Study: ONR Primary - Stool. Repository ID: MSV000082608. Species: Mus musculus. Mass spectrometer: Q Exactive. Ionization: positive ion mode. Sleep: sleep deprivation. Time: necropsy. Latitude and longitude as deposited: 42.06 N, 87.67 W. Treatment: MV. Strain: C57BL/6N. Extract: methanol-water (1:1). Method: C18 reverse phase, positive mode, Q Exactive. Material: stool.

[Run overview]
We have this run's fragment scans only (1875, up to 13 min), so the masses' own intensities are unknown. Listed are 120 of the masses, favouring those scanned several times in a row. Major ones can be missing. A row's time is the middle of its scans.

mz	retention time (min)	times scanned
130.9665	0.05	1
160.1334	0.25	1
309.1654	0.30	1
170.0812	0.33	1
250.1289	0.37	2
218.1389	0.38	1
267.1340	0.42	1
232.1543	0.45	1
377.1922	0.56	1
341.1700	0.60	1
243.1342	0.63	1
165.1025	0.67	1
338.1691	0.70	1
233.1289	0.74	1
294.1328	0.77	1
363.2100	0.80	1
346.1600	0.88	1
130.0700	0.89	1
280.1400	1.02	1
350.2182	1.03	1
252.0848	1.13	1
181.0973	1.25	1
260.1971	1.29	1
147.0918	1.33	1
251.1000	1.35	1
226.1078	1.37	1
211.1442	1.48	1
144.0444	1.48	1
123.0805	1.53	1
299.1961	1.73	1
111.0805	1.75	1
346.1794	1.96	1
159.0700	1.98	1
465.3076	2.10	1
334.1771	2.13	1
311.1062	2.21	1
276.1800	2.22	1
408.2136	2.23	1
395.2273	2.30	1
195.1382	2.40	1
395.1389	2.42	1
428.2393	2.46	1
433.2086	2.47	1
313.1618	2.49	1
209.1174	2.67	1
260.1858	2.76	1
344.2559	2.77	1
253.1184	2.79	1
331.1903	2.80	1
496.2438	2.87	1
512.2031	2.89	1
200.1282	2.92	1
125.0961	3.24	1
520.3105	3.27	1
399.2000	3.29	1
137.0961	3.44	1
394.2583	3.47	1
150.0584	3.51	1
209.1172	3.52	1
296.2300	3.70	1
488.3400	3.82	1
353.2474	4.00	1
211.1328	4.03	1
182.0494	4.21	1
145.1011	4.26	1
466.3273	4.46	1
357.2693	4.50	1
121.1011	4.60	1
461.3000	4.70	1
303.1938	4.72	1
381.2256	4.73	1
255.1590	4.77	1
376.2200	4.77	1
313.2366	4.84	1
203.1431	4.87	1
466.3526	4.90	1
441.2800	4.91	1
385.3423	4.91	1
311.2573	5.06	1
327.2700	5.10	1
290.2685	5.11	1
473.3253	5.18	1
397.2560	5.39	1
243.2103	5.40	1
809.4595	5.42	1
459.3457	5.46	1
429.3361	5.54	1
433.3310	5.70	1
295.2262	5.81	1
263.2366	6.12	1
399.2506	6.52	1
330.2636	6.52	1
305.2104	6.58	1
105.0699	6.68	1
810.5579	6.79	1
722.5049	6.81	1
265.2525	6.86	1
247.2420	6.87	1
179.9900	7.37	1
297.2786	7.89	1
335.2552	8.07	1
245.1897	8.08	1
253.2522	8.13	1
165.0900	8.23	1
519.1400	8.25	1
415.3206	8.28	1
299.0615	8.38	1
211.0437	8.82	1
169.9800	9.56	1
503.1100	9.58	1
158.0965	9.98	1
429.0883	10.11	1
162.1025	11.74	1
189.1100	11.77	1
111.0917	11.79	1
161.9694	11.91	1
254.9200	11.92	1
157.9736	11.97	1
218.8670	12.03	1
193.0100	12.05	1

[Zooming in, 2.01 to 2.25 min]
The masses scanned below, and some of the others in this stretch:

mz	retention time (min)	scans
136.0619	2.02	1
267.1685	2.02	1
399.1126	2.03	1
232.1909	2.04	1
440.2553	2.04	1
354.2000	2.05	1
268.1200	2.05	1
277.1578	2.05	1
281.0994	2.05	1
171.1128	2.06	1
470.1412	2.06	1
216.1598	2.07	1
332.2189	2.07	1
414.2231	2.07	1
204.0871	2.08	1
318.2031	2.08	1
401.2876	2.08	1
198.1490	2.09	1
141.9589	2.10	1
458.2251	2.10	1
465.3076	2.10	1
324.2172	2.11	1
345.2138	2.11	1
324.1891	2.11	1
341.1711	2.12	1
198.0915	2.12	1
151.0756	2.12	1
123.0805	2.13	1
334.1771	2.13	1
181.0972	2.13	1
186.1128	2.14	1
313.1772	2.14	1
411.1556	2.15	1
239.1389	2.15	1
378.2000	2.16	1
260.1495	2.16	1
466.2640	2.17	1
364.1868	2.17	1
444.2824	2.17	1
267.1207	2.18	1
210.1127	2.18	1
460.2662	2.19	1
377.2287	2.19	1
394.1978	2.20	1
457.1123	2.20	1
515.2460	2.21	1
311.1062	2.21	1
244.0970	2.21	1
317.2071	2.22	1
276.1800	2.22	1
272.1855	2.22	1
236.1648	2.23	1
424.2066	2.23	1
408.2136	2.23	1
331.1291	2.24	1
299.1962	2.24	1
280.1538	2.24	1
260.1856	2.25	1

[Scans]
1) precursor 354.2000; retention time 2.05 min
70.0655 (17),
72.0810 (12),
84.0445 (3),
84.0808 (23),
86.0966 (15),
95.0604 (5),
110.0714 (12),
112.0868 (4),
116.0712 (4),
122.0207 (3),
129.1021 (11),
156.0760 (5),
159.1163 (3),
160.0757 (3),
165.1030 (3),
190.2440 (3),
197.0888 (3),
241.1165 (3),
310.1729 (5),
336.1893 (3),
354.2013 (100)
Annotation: [M+Na]+ of C15H29N3O5; a weak lead is Val-Thr-Ile, CCC(C)C(NC(=O)C(NC(=O)C(N)C(C)C)C(C)O)C(=O)O or something close to it. This ion alone may not settle the call.
Fragment ions:
70.0655: C4H8N+
72.0810: C4H10N+
84.0445: C4H6NO+
84.0808: C5H10N+
86.0966: C5H12N+
95.0604: C5H7N2+
110.0714: C5H8N3+
112.0868: C5H10N3+
116.0712: C5H10NO2+
122.0207: C4H5NNaO2+
129.1021: C6H13N2O+
159.1163: C12H15+
160.0757: C10H10NO+
165.1030: C9H13N2O+
197.0888: C7H14N2NaO3+
241.1165: C9H18N2NaO4+
310.1729: C13H25N3NaO4+ (loss of C2H4O)
336.1893: C15H27N3NaO4+ (loss of H2O)
354.2013: precursor

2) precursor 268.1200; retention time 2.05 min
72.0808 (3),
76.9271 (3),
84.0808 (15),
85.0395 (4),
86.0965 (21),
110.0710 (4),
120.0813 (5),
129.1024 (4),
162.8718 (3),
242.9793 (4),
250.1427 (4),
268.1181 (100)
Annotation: Low-mass fragments fit 129.1024 C6H13N2O+, 120.0813 C8H10N+, 110.0710 C5H8N3+, 86.0965 C5H12N+, 85.0395 C3H5N2O+, 84.0808 C5H10N+, 72.0808 C4H10N+. Possible markers: 120.0813 (phenylalanine immonium), 110.0710 (histidine immonium), 86.0965 (leucine or isoleucine immonium). Formula candidates: C14H14N5O+, score 0.22. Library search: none.

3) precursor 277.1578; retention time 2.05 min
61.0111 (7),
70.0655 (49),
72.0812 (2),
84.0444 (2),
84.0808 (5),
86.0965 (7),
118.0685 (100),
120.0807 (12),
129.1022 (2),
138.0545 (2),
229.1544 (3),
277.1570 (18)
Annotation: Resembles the [M+H]+ spectrum of Met-Leu (CSCCC(N)C(=O)NC(CC(C)C)C(=O)O, m/z 263.1424); the precursor differs by +CH2. Ion C12H25N2O3S+, neutral C12H24N2O3S. Likely change: one more CH2 (methylated form or homolog). The link is tentative.
Fragment ions:
61.0111: C2H5S+
70.0655: C4H8N+
84.0808: C5H10N+
86.0965: C5H12N+
118.0685: C5H12NS+
120.0807: C8H10N+
229.1544: C11H21N2O3+ (loss of CH4S)
277.1570: precursor

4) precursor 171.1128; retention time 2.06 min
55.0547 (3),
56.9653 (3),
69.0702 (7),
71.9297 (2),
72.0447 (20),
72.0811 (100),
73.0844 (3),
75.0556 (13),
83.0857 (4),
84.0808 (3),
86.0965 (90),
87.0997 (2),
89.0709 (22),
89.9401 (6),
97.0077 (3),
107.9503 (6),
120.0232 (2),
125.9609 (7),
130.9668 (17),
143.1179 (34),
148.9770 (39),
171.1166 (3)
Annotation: Likely formula C8H14N2O2 ([M+H]+, ion C8H15N2O2+).
Fragment ions:
69.0702: C5H9+
72.0447: C3H6NO+ (loss of C5H9NO)
72.0811: C4H10N+ (loss of C4H5NO2)
75.0556: C2H7N2O+ (loss of C6H8O)
86.0965: C5H12N+ (loss of C3H3NO2)
89.0709: C3H9N2O+ (loss of C5H6O)
143.1179: C7H15N2O+ (loss of CO)
Candidates for C8H14N2O2 [M+H]+, with the chance of each:
2-methyl-5-propan-2-yl-2,5-dihydropyrazine-3,6-diol, CC1N=C(O)C(C(C)C)N=C1O, p=0.06
3-(2-methylpropyl)piperazine-2,5-dione, CC(C)CC1NC(=O)CNC1=O, p=0.04
none of these, p=0.90

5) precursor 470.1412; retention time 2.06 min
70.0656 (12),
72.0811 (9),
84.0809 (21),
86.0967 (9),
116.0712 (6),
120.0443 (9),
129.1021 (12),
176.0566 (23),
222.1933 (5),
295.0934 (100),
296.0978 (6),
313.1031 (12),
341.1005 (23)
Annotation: Likely formula C20H19N7O7 ([M+H]+, ion C20H20N7O7+).
Fragment ions:
70.0656: C4H8N+
72.0811: C4H10N+
84.0809: C5H10N+
86.0967: C5H12N+
116.0712: C5H10NO2+
120.0443: C7H6NO+
129.1021: C6H13N2O+
176.0566: C7H6N5O+
Candidates for C20H19N7O7 [M+H]+, with the chance of each:
N=c1nc(O)c2nc(CN(C=O)c3ccc(C(=O)NC(CCC(=O)O)C(=O)O)cc3)cnc2[nH]1, p=0.45
none of these, p=0.55

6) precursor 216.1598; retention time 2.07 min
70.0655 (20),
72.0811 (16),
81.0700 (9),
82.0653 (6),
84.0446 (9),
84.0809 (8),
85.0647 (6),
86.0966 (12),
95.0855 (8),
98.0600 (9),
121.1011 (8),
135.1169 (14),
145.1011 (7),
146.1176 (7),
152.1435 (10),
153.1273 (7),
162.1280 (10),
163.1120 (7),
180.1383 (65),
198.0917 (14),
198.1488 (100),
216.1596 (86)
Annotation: Likely formula C11H21NO3 ([M+H]+, ion C11H22NO3+).
Fragment ions:
70.0655: C4H8N+
72.0811: C4H10N+
81.0700: C6H9+
82.0653: C5H8N+
84.0446: C4H6NO+
84.0809: C5H10N+
85.0647: C5H9O+
86.0966: C5H12N+
95.0855: C7H11+
98.0600: C5H8NO+
121.1011: C9H13+
135.1169: C10H15+
145.1011: C11H13+
146.1176: C7H16NO2+ (loss of C4H6O)
152.1435: C10H18N+ (loss of CH2O2 + H2O)
153.1273: C10H17O+ (loss of CH5NO2)
162.1280: C11H16N+ (loss of 3 H2O)
163.1120: C11H15O+ (loss of 2 H2O + NH3)
180.1383: C11H18NO+ (loss of 2 H2O)
198.1488: C11H20NO2+ (loss of H2O)
216.1596: precursor

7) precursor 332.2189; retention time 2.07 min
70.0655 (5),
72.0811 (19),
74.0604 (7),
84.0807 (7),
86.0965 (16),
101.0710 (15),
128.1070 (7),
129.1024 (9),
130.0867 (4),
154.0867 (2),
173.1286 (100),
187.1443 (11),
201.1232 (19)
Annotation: Appears at about the same time as scan 1, and the two masses fit one molecule, C15H29N3O5, as [M+Na]+ there and [M+H]+ here. So this ion is probably C15H30N3O5+.
Fragment ions:
70.0655: C4H8N+
72.0811: C4H10N+
74.0604: C3H8NO+
84.0807: C5H10N+
86.0965: C5H12N+
101.0710: C4H9N2O+
128.1070: C7H14NO+
129.1024: C6H13N2O+
130.0867: C6H12NO2+
173.1286: C8H17N2O2+
187.1443: C9H19N2O2+
201.1232: C9H17N2O3+
Candidates for C15H29N3O5 [M+H]+, with the chance of each:
Thr-Val-Leu, CC(C)CC(NC(=O)C(NC(=O)C(N)C(C)O)C(C)C)C(=O)O, p=0.20
Thr-Val-Ile, CCC(C)C(NC(=O)C(NC(=O)C(N)C(C)O)C(C)C)C(=O)O, p=0.14
none of these, p=0.66

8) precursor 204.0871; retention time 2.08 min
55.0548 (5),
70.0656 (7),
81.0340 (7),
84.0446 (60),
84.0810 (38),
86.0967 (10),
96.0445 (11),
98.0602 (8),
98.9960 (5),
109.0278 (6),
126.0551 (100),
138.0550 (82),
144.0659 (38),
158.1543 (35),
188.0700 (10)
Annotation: [M+H-H2O]+ of C8H15NO6; probably N-acetylglucosamine, CC(=O)NC1C(O)OC(CO)C(O)C1O or a near isomer.
Fragment ions:
55.0548: C4H7+
70.0656: C4H8N+
81.0340: C5H5O+
84.0446: C4H6NO+
84.0810: C5H10N+
86.0967: C5H12N+
96.0445: C5H6NO+
98.0602: C5H8NO+
109.0278: C6H5O2+
126.0551: C6H8NO2+ (loss of C2H6O3)
138.0550: C7H8NO2+
144.0659: C6H10NO3+ (loss of C2H4O2)
Candidates for C8H15NO6 [M+H-H2O]+, with the chance of each:
N-acetylglucosamine, CC(=O)NC1C(O)OC(CO)C(O)C1O, p=0.25
N-Acetyl-D-Mannosamine, CC(=O)NC(C=O)C(O)C(O)C(O)CO, p=0.05
none of these, p=0.70

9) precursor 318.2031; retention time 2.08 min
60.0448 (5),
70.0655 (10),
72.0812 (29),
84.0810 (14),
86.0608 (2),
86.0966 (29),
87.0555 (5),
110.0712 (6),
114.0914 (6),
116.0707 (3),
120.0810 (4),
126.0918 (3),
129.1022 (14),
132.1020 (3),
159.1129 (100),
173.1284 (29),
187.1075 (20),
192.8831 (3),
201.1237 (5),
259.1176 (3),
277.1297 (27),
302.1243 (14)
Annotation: Likely formula C14H27N3O5 ([M+H]+, ion C14H28N3O5+). Likely class: Carboxylic acids and derivatives.
Fragment ions:
60.0448: C2H6NO+
70.0655: C4H8N+
72.0812: C4H10N+
84.0810: C5H10N+
86.0966: C5H12N+
87.0555: C3H7N2O+
110.0712: C5H8N3+
114.0914: C6H12NO+
129.1022: C6H13N2O+
159.1129: C7H15N2O2+
173.1284: C8H17N2O2+
187.1075: C8H15N2O3+
201.1237: C9H17N2O3+
Candidates for C14H27N3O5 [M+H]+, with the chance of each:
Ser-Val-Ile, CCC(C)C(NC(=O)C(NC(=O)C(N)CO)C(C)C)C(=O)O, p=0.20
Ser-Val-Leu, CC(C)CC(NC(=O)C(NC(=O)C(N)CO)C(C)C)C(=O)O, p=0.15
Ser-Leu-Val, CC(C)CC(NC(=O)C(N)CO)C(=O)NC(C(=O)O)C(C)C, p=0.07
none of these, p=0.58

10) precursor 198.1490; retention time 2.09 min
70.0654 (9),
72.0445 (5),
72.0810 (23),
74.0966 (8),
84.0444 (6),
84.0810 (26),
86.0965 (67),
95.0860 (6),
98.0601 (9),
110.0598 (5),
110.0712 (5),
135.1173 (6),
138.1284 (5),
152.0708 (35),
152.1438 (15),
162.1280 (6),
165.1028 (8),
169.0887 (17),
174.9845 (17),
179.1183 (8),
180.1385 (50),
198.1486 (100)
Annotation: Elutes with scan 6, and the two masses fit one molecule, C11H21NO3, as [M+H]+ there and [M+H-H2O]+ here. The ion is then C11H20NO2+.
Fragment ions:
70.0654: C4H8N+
72.0445: C3H6NO+
72.0810: C4H10N+
74.0966: C4H12N+
84.0444: C4H6NO+
84.0810: C5H10N+
86.0965: C5H12N+
95.0860: C7H11+
98.0601: C5H8NO+
110.0598: C6H8NO+ (loss of C5H12O)
135.1173: C10H15+ (loss of CH5NO2)
138.1284: C9H16N+ (loss of C2H4O2)
152.1438: C10H18N+ (loss of CH2O2)
162.1280: C11H16N+ (loss of 2 H2O)
180.1385: C11H18NO+ (loss of H2O)
198.1486: precursor

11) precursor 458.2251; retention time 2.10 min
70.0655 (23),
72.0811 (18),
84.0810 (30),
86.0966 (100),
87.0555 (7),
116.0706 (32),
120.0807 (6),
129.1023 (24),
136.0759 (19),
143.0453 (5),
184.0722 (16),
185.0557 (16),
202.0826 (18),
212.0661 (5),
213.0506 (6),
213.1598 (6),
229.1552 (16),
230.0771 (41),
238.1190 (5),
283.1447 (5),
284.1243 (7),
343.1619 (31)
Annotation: Likely formula C19H31N5O8 ([M+H]+, ion C19H32N5O8+).
Fragment ions:
70.0655: C4H8N+
72.0811: C4H10N+
84.0810: C5H10N+
86.0966: C5H12N+
87.0555: C3H7N2O+
116.0706: C5H10NO2+
120.0807: C8H10N+
129.1023: C6H13N2O+
136.0759: C8H10NO+
143.0453: C5H7N2O3+
185.0557: C7H9N2O4+
202.0826: C7H12N3O4+
212.0661: C8H10N3O4+
213.0506: C8H9N2O5+
213.1598: C11H21N2O2+
229.1552: C11H21N2O3+
230.0771: C8H12N3O5+
238.1190: C11H16N3O3+
283.1447: C17H19N2O2+
284.1243: C12H18N3O5+
343.1619: C14H23N4O6+

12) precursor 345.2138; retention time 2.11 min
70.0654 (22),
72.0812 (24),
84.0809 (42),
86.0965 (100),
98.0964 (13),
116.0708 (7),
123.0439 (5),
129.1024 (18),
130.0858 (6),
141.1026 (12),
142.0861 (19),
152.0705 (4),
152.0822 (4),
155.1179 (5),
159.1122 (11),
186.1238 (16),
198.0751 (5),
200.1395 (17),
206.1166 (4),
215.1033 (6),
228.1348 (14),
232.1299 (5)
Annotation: [M+H]+ of C15H28N4O5; a weak lead is Asn-Val-Ile, CCC(C)C(NC(=O)C(NC(=O)C(N)CC(N)=O)C(C)C)C(=O)O or something close to it.
Fragment ions:
70.0654: C4H8N+
72.0812: C4H10N+
84.0809: C5H10N+
86.0965: C5H12N+
98.0964: C6H12N+
116.0708: C5H10NO2+
123.0439: C7H7O2+
129.1024: C6H13N2O+
130.0858: C6H12NO2+
141.1026: C7H13N2O+
142.0861: C7H12NO2+
155.1179: C8H15N2O+
159.1122: C7H15N2O2+
186.1238: C8H16N3O2+
200.1395: C9H18N3O2+
215.1033: C9H15N2O4+
228.1348: C10H18N3O3+
232.1299: C9H18N3O4+

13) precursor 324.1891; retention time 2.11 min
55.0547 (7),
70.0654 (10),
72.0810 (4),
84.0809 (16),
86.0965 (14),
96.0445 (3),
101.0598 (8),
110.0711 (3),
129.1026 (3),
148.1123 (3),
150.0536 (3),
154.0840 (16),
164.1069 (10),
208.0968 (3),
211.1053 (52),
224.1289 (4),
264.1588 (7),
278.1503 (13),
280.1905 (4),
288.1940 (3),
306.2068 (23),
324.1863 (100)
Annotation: Low-mass fragments fit 129.1026 C6H13N2O+, 101.0598 C5H9O2+, 96.0445 C5H6NO+, 86.0965 C5H12N+, 84.0809 C5H10N+, 72.0810 C4H10N+, 70.0654 C4H8N+, 55.0547 C4H7+. Possible markers: 86.0965 (leucine or isoleucine immonium), 84.0809 (lysine or pipecolate immonium), 70.0654 (proline immonium). Formula: undetermined. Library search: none.

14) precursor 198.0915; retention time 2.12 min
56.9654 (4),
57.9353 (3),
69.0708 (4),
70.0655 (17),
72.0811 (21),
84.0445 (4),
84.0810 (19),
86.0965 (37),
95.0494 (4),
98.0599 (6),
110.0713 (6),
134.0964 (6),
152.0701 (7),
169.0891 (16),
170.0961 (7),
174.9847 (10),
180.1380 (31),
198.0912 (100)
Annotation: Losses from the precursor: CO to 170.0961. Low-mass fragments fit 170.0961 C12H12N+, 134.0964 C9H12N+, 72.0811 C4H10N+. Formula: undetermined. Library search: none.

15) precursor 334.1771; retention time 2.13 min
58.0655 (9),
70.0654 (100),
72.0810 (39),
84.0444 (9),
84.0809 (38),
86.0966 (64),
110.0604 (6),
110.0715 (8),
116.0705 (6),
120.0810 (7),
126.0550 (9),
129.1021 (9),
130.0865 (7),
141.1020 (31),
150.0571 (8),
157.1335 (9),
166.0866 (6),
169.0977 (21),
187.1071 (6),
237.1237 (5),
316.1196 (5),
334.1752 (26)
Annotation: Likely formula C17H23N3O4 ([M+H]+, ion C17H24N3O4+).
Fragment ions:
58.0655: C3H8N+
70.0654: C4H8N+
72.0810: C4H10N+
84.0444: C4H6NO+
84.0809: C5H10N+
86.0966: C5H12N+
110.0604: C6H8NO+
110.0715: C5H8N3+
116.0705: C5H10NO2+
120.0810: C8H10N+
126.0550: C6H8NO2+
129.1021: C6H13N2O+
130.0865: C6H12NO2+
141.1020: C7H13N2O+
157.1335: C8H17N2O+
166.0866: C9H12NO2+
169.0977: C8H13N2O2+
187.1071: C8H15N2O3+
237.1237: C12H17N2O3+ (loss of C5H7NO)
334.1752: precursor
Candidates for C17H23N3O4 [M+H]+, with the chance of each:
Pro-Ala-Phe, CC(NC(=O)C1CCCN1)C(=O)NC(Cc1ccccc1)C(=O)O, p=0.45
Ala-Pro-Phe, CC(N)C(=O)N1CCCC1C(=O)NC(Cc1ccccc1)C(=O)O, p=0.11
Ala-Phe-Pro, CC(N)C(=O)NC(Cc1ccccc1)C(=O)N1CCCC1C(=O)O, p=0.03
none of these, p=0.41

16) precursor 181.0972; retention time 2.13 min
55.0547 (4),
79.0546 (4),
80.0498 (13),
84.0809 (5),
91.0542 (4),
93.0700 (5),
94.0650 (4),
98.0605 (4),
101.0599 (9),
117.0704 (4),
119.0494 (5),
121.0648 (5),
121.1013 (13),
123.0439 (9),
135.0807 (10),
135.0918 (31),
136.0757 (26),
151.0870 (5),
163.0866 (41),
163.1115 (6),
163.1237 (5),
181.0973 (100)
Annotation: Ion formula C9H13N2O2+; adduct and structure open.
Fragment ions:
55.0547: C4H7+
79.0546: C6H7+
80.0498: C5H6N+
84.0809: C5H10N+ (loss of C4H3NO2)
91.0542: C7H7+ (loss of C2H6N2O2)
93.0700: C7H9+ (loss of C2H4N2O2)
94.0650: C6H8N+ (loss of C3H5NO2)
98.0605: C5H8NO+ (loss of C4H5NO)
101.0599: C5H9O2+ (loss of C4H4N2)
119.0494: C8H7O+ (loss of CH6N2O)
121.0648: C8H9O+ (loss of CH4N2O)
123.0439: C7H7O2+ (loss of C2H6N2)
135.0918: C8H11N2+ (loss of CH2O2)
136.0757: C8H10NO+ (loss of CH3NO)
151.0870: C8H11N2O+ (loss of CH2O)
163.0866: C9H11N2O+ (loss of H2O)
181.0973: precursor

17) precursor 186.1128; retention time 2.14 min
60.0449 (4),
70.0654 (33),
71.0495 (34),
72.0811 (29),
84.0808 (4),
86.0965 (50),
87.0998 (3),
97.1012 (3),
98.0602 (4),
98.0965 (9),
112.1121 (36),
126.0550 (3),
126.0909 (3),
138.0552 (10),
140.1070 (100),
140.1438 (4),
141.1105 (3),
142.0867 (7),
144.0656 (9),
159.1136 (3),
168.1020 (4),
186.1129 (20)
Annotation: Ion formula C9H16NO3+; adduct and structure open.
Fragment ions:
70.0654: C4H8N+
71.0495: C4H7O+
72.0811: C4H10N+
86.0965: C5H12N+
98.0602: C5H8NO+ (loss of C4H8O2)
98.0965: C6H12N+ (loss of C3H4O3)
112.1121: C7H14N+ (loss of C2H2O3)
138.0552: C7H8NO2+
140.1070: C8H14NO+ (loss of CH2O2)
142.0867: C7H12NO2+ (loss of C2H4O)
144.0656: C6H10NO3+ (loss of C3H6)
168.1020: C9H14NO2+ (loss of H2O)
186.1129: precursor

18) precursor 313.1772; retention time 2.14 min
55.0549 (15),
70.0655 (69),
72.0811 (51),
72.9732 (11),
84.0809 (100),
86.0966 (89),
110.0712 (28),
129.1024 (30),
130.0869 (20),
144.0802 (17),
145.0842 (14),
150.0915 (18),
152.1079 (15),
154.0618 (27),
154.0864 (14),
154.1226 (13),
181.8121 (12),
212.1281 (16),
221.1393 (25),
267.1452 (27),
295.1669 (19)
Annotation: Losses from the precursor: H2O to 295.1669. Low-mass fragments fit 154.1226 C9H16NO+, 154.0864 C8H12NO2+, 150.0915 C9H12NO+, 130.0869 C6H12NO2+, 129.1024 C6H13N2O+, 110.0712 C5H8N3+, 86.0966 C5H12N+, 84.0809 C5H10N+, 72.0811 C4H10N+, 70.0655 C4H8N+, 55.0549 C4H7+. Possible markers: 110.0712 (histidine immonium), 86.0966 (leucine or isoleucine immonium), 84.0809 (lysine or pipecolate immonium). Formula candidates: C16H21N6O+, score 0.21. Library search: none.

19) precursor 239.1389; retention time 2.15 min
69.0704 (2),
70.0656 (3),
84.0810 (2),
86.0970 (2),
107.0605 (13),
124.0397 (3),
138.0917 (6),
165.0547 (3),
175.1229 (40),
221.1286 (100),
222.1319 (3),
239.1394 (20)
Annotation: Likely formula C12H18N2O3 ([M+H]+, ion C12H19N2O3+).
Fragment ions:
107.0605: C6H7N2+
138.0917: C8H12NO+
175.1229: C11H15N2+ (loss of CH2O2 + H2O)
221.1286: C12H17N2O2+ (loss of H2O)
239.1394: precursor

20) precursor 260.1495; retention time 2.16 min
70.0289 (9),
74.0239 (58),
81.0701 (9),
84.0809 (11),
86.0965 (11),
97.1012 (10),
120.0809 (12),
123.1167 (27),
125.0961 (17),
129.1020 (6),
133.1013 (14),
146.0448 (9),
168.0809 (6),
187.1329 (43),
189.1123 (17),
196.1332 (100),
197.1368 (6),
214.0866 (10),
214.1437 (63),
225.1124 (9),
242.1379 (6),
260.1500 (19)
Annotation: Likely formula C12H21NO5 ([M+H]+, ion C12H22NO5+).
Fragment ions:
70.0289: C3H4NO+
74.0239: C2H4NO2+
81.0701: C6H9+
84.0809: C5H10N+
86.0965: C5H12N+
97.1012: C7H13+
120.0809: C8H10N+
123.1167: C9H15+
125.0961: C8H13O+
133.1013: C10H13+
146.0448: C5H8NO4+
187.1329: C10H19O3+ (loss of C2H3NO2)
189.1123: C9H17O4+ (loss of C3H5NO)
196.1332: C11H18NO2+ (loss of CH2O2 + H2O)
214.1437: C11H20NO3+ (loss of CH2O2)
225.1124: C12H17O4+ (loss of H2O + NH3)
242.1379: C12H20NO4+ (loss of H2O)
260.1500: precursor

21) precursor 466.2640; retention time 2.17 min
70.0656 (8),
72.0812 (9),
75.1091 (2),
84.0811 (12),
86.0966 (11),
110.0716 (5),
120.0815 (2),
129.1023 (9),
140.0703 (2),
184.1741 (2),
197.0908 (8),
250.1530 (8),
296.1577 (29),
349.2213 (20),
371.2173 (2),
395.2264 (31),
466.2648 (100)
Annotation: Likely formula C20H37N5O6 ([M+Na]+, ion C20H37N5NaO6+). This ion alone may not settle the call.
Fragment ions:
70.0656: C4H8N+
72.0812: C4H10N+
84.0811: C5H10N+
86.0966: C5H12N+
110.0716: C5H8N3+
120.0815: C8H10N+
129.1023: C6H13N2O+
140.0703: C7H10NO2+
197.0908: C7H11N5O2+•
250.1530: C11H21N3NaO2+
349.2213: C16H30N4NaO3+
371.2173: C18H31N2O6+ (loss of C2H6N3Na)
395.2264: C17H32N4NaO5+ (loss of C3H5NO)
466.2648: precursor

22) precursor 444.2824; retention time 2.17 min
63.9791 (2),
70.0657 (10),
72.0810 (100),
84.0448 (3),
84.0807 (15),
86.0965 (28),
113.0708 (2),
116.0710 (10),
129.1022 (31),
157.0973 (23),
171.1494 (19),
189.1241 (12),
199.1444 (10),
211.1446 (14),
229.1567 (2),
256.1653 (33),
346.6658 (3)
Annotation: Appears at about the same time as scan 21, and the two masses fit one molecule, C20H37N5O6, as [M+Na]+ there and [M+H]+ here. That would make the ion C20H38N5O6+.
Fragment ions:
70.0657: C4H8N+
72.0810: C4H10N+
84.0807: C5H10N+
86.0965: C5H12N+
116.0710: C5H10NO2+
129.1022: C6H13N2O+
157.0973: C7H13N2O2+
171.1494: C9H19N2O+
189.1241: C8H17N2O3+
199.1444: C10H19N2O2+
211.1446: C11H19N2O2+
256.1653: C12H22N3O3+
Candidates for C20H37N5O6 [M+H]+, with the chance of each:
CC(NC(=O)C(NC(=O)C(NC(=O)C(NC(=O)CN)C(C)C)C(C)C)C(C)C)C(=O)O (in silico), p=0.12
CC(NC(=O)C(NC(=O)C(NC(=O)CN)C(C)C)C(C)C)C(=O)NC(C(=O)O)C(C)C (in silico), p=0.03
none of these, p=0.85

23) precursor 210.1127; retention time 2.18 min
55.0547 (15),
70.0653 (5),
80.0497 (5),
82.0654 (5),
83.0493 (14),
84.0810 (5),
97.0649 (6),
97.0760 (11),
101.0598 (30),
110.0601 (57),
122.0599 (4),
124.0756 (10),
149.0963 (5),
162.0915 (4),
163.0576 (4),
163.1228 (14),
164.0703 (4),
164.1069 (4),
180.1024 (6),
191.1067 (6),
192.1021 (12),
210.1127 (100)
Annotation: Ion formula C11H16NO3+; adduct and structure open.
Fragment ions:
55.0547: C4H7+
70.0653: C4H8N+
80.0497: C5H6N+
82.0654: C5H8N+
83.0493: C5H7O+
84.0810: C5H10N+
97.0649: C6H9O+
101.0598: C5H9O2+
110.0601: C6H8NO+
122.0599: C7H8NO+ (loss of C4H8O2)
124.0756: C7H10NO+ (loss of C4H6O2)
149.0963: C10H13O+ (loss of CH3NO2)
162.0915: C10H12NO+ (loss of CH4O2)
164.0703: C9H10NO2+ (loss of C2H6O)
164.1069: C10H14NO+ (loss of CH2O2)
180.1024: C10H14NO2+ (loss of CH2O)
192.1021: C11H14NO2+ (loss of H2O)
210.1127: precursor

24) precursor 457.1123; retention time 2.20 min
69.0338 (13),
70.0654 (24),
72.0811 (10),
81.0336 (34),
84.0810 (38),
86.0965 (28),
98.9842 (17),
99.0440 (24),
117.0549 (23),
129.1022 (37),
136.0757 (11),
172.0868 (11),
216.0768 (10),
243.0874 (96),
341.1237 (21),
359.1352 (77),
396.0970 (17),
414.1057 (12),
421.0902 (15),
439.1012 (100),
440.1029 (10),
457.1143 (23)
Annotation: Putatively flavin mononucleotide (C17H21N4O9P, [M+H]+): Cc1cc2nc3c(=O)[nH]c(=O)nc-3n(CC(O)C(O)C(O)COP(=O)(O)O)c2cc1C.
Fragment ions:
69.0338: C4H5O+
70.0654: C4H8N+
72.0811: C4H10N+
81.0336: C5H5O+
84.0810: C5H10N+
98.9842: H4O4P+
99.0440: C5H7O2+
117.0549: C5H9O3+
172.0868: C10H10N3+
216.0768: C11H10N3O2+
359.1352: C17H19N4O5+ (loss of H3PO4)
396.0970: C16H19N3O7P+ (loss of CH3NO2)
414.1057: C16H21N3O8P+ (loss of HNCO)
421.0902: C17H18N4O7P+ (loss of 2 H2O)
439.1012: C17H20N4O8P+ (loss of H2O)
457.1143: precursor

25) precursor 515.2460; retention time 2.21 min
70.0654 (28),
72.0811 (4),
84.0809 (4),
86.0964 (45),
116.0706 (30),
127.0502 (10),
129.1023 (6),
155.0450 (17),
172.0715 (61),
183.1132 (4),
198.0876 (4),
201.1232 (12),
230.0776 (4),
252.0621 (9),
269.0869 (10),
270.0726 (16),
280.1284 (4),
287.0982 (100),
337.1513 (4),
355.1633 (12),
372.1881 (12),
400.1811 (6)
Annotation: Likely formula C21H34N6O9 ([M+H]+, ion C21H35N6O9+).
Fragment ions:
70.0654: C4H8N+
86.0964: C5H12N+
116.0706: C5H10NO2+
127.0502: C5H7N2O2+
129.1023: C6H13N2O+
155.0450: C6H7N2O3+
172.0715: C6H10N3O3+
198.0876: C8H12N3O3+
201.1232: C9H17N2O3+
252.0621: C10H10N3O5+
270.0726: C10H12N3O6+
280.1284: C13H18N3O4+
287.0982: C10H15N4O6+
372.1881: C15H26N5O6+
400.1811: C16H26N5O7+

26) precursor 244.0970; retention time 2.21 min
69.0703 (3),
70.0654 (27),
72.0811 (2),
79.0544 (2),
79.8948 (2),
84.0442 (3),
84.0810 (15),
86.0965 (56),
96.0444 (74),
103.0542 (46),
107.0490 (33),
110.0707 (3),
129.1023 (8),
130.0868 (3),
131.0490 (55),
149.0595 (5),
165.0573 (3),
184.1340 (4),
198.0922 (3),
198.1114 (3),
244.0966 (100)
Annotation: Ion formula C14H14NO3+; adduct and structure open.
Fragment ions:
70.0654: C4H8N+
84.0442: C4H6NO+
96.0444: C5H6NO+
103.0542: C8H7+
107.0490: C7H7O+
131.0490: C9H7O+
149.0595: C9H9O2+ (loss of C5H5NO)
244.0966: precursor

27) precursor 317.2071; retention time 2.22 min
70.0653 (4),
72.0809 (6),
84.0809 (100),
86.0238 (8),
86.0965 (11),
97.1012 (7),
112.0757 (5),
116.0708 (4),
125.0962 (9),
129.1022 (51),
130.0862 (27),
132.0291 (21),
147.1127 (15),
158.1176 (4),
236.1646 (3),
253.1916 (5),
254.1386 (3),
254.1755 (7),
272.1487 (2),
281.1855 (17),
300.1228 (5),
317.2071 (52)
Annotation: Likely formula C15H28N2O5 ([M+H]+, ion C15H29N2O5+). Likely class: Carboxylic acids and derivatives.
Fragment ions:
72.0809: C4H10N+
84.0809: C5H10N+
86.0238: C3H4NO2+
86.0965: C5H12N+
97.1012: C7H13+
112.0757: C6H10NO+
125.0962: C8H13O+
129.1022: C6H13N2O+
130.0862: C6H12NO2+
132.0291: C4H6NO4+
147.1127: C6H15N2O2+
158.1176: C8H16NO2+
253.1916: C14H25N2O2+ (loss of CH2O2 + H2O)
254.1755: C14H24NO3+ (loss of CH5NO2)
281.1855: C15H25N2O3+ (loss of 2 H2O)
317.2071: precursor
Candidates for C15H28N2O5 [M+H]+, with the chance of each:
9-[[(1S)-5-amino-1-carboxypentyl]amino]-9-oxononanoic acid, NCCCCC(NC(=O)CCCCCCCC(=O)O)C(=O)O (in silico), p=0.17
9-[[(5S)-5-amino-5-carboxypentyl]amino]-9-oxononanoic acid, NC(CCCCNC(=O)CCCCCCCC(=O)O)C(=O)O, p=0.11
none of these, p=0.72

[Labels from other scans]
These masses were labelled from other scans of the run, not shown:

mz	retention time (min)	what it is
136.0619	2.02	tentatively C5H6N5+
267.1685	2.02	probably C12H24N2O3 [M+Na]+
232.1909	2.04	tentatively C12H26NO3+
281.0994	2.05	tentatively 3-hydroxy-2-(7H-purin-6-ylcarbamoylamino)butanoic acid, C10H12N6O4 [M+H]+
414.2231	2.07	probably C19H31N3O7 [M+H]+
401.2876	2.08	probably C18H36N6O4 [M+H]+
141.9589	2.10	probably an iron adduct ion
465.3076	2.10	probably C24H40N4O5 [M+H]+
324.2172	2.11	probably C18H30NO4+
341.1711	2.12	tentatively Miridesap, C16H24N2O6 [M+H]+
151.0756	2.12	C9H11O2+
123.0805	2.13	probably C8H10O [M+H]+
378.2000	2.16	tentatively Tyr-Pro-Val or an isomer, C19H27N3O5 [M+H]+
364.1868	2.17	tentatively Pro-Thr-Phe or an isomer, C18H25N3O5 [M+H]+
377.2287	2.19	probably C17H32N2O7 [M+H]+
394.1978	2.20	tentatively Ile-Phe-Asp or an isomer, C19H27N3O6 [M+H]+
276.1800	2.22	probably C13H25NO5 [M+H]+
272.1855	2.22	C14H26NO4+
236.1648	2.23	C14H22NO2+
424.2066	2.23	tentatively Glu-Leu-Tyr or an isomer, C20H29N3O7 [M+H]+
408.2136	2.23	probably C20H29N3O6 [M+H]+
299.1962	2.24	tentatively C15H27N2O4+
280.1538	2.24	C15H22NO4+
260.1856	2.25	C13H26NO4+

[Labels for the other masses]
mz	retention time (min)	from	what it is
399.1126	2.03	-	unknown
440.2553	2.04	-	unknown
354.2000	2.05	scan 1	tentatively Val-Thr-Ile or an isomer, C15H29N3O5 [M+Na]+
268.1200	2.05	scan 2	unknown
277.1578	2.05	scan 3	probably C12H24N2O3S [M+H]+
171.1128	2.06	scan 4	probably C8H14N2O2 [M+H]+
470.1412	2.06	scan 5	probably C20H19N7O7 [M+H]+
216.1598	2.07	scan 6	probably C11H21NO3 [M+H]+
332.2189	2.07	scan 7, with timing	probably [M+H]+ of the molecule that gives 354.2000 (tentatively Val-Thr-Ile or an isomer)
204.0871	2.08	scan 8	likely N-acetylglucosamine or an isomer, C8H15NO6 [M+H-H2O]+
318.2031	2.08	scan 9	probably C14H27N3O5 [M+H]+
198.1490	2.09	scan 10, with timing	probably [M+H-H2O]+ of the molecule that gives 216.1598 (C11H21NO3)
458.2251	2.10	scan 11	probably C19H31N5O8 [M+H]+
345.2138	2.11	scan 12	tentatively Asn-Val-Ile or an isomer, C15H28N4O5 [M+H]+
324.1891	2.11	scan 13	unknown
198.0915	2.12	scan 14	unknown
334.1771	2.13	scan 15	probably C17H23N3O4 [M+H]+
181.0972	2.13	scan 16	C9H13N2O2+
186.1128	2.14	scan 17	C9H16NO3+
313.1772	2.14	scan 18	unknown
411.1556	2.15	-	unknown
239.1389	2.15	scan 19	probably C12H18N2O3 [M+H]+
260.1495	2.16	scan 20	probably C12H21NO5 [M+H]+
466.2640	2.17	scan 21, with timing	probably [M+Na]+ of the molecule that gives 444.2824 (C20H37N5O6)
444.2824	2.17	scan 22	probably C20H37N5O6 [M+H]+
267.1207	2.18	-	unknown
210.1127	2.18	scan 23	C11H16NO3+
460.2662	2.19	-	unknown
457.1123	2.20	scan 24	putatively flavin mononucleotide, C17H21N4O9P [M+H]+
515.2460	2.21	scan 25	probably C21H34N6O9 [M+H]+
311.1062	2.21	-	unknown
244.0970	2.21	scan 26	C14H14NO3+
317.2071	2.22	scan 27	probably C15H28N2O5 [M+H]+
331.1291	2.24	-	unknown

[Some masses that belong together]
- At 2.05 min, 2 masses probably come from one molecule, tentatively Val-Thr-Ile or an isomer (C15H29N3O5): 354.2000 [M+Na]+ and 332.2189 [M+H]+.
- At 2.07 min, 2 masses probably come from one molecule, C11H21NO3: 216.1598 [M+H]+ and 198.1490 [M+H-H2O]+.
- At 2.17 min, 2 masses probably come from one molecule, C20H37N5O6: 444.2824 [M+H]+ and 466.2640 [M+Na]+.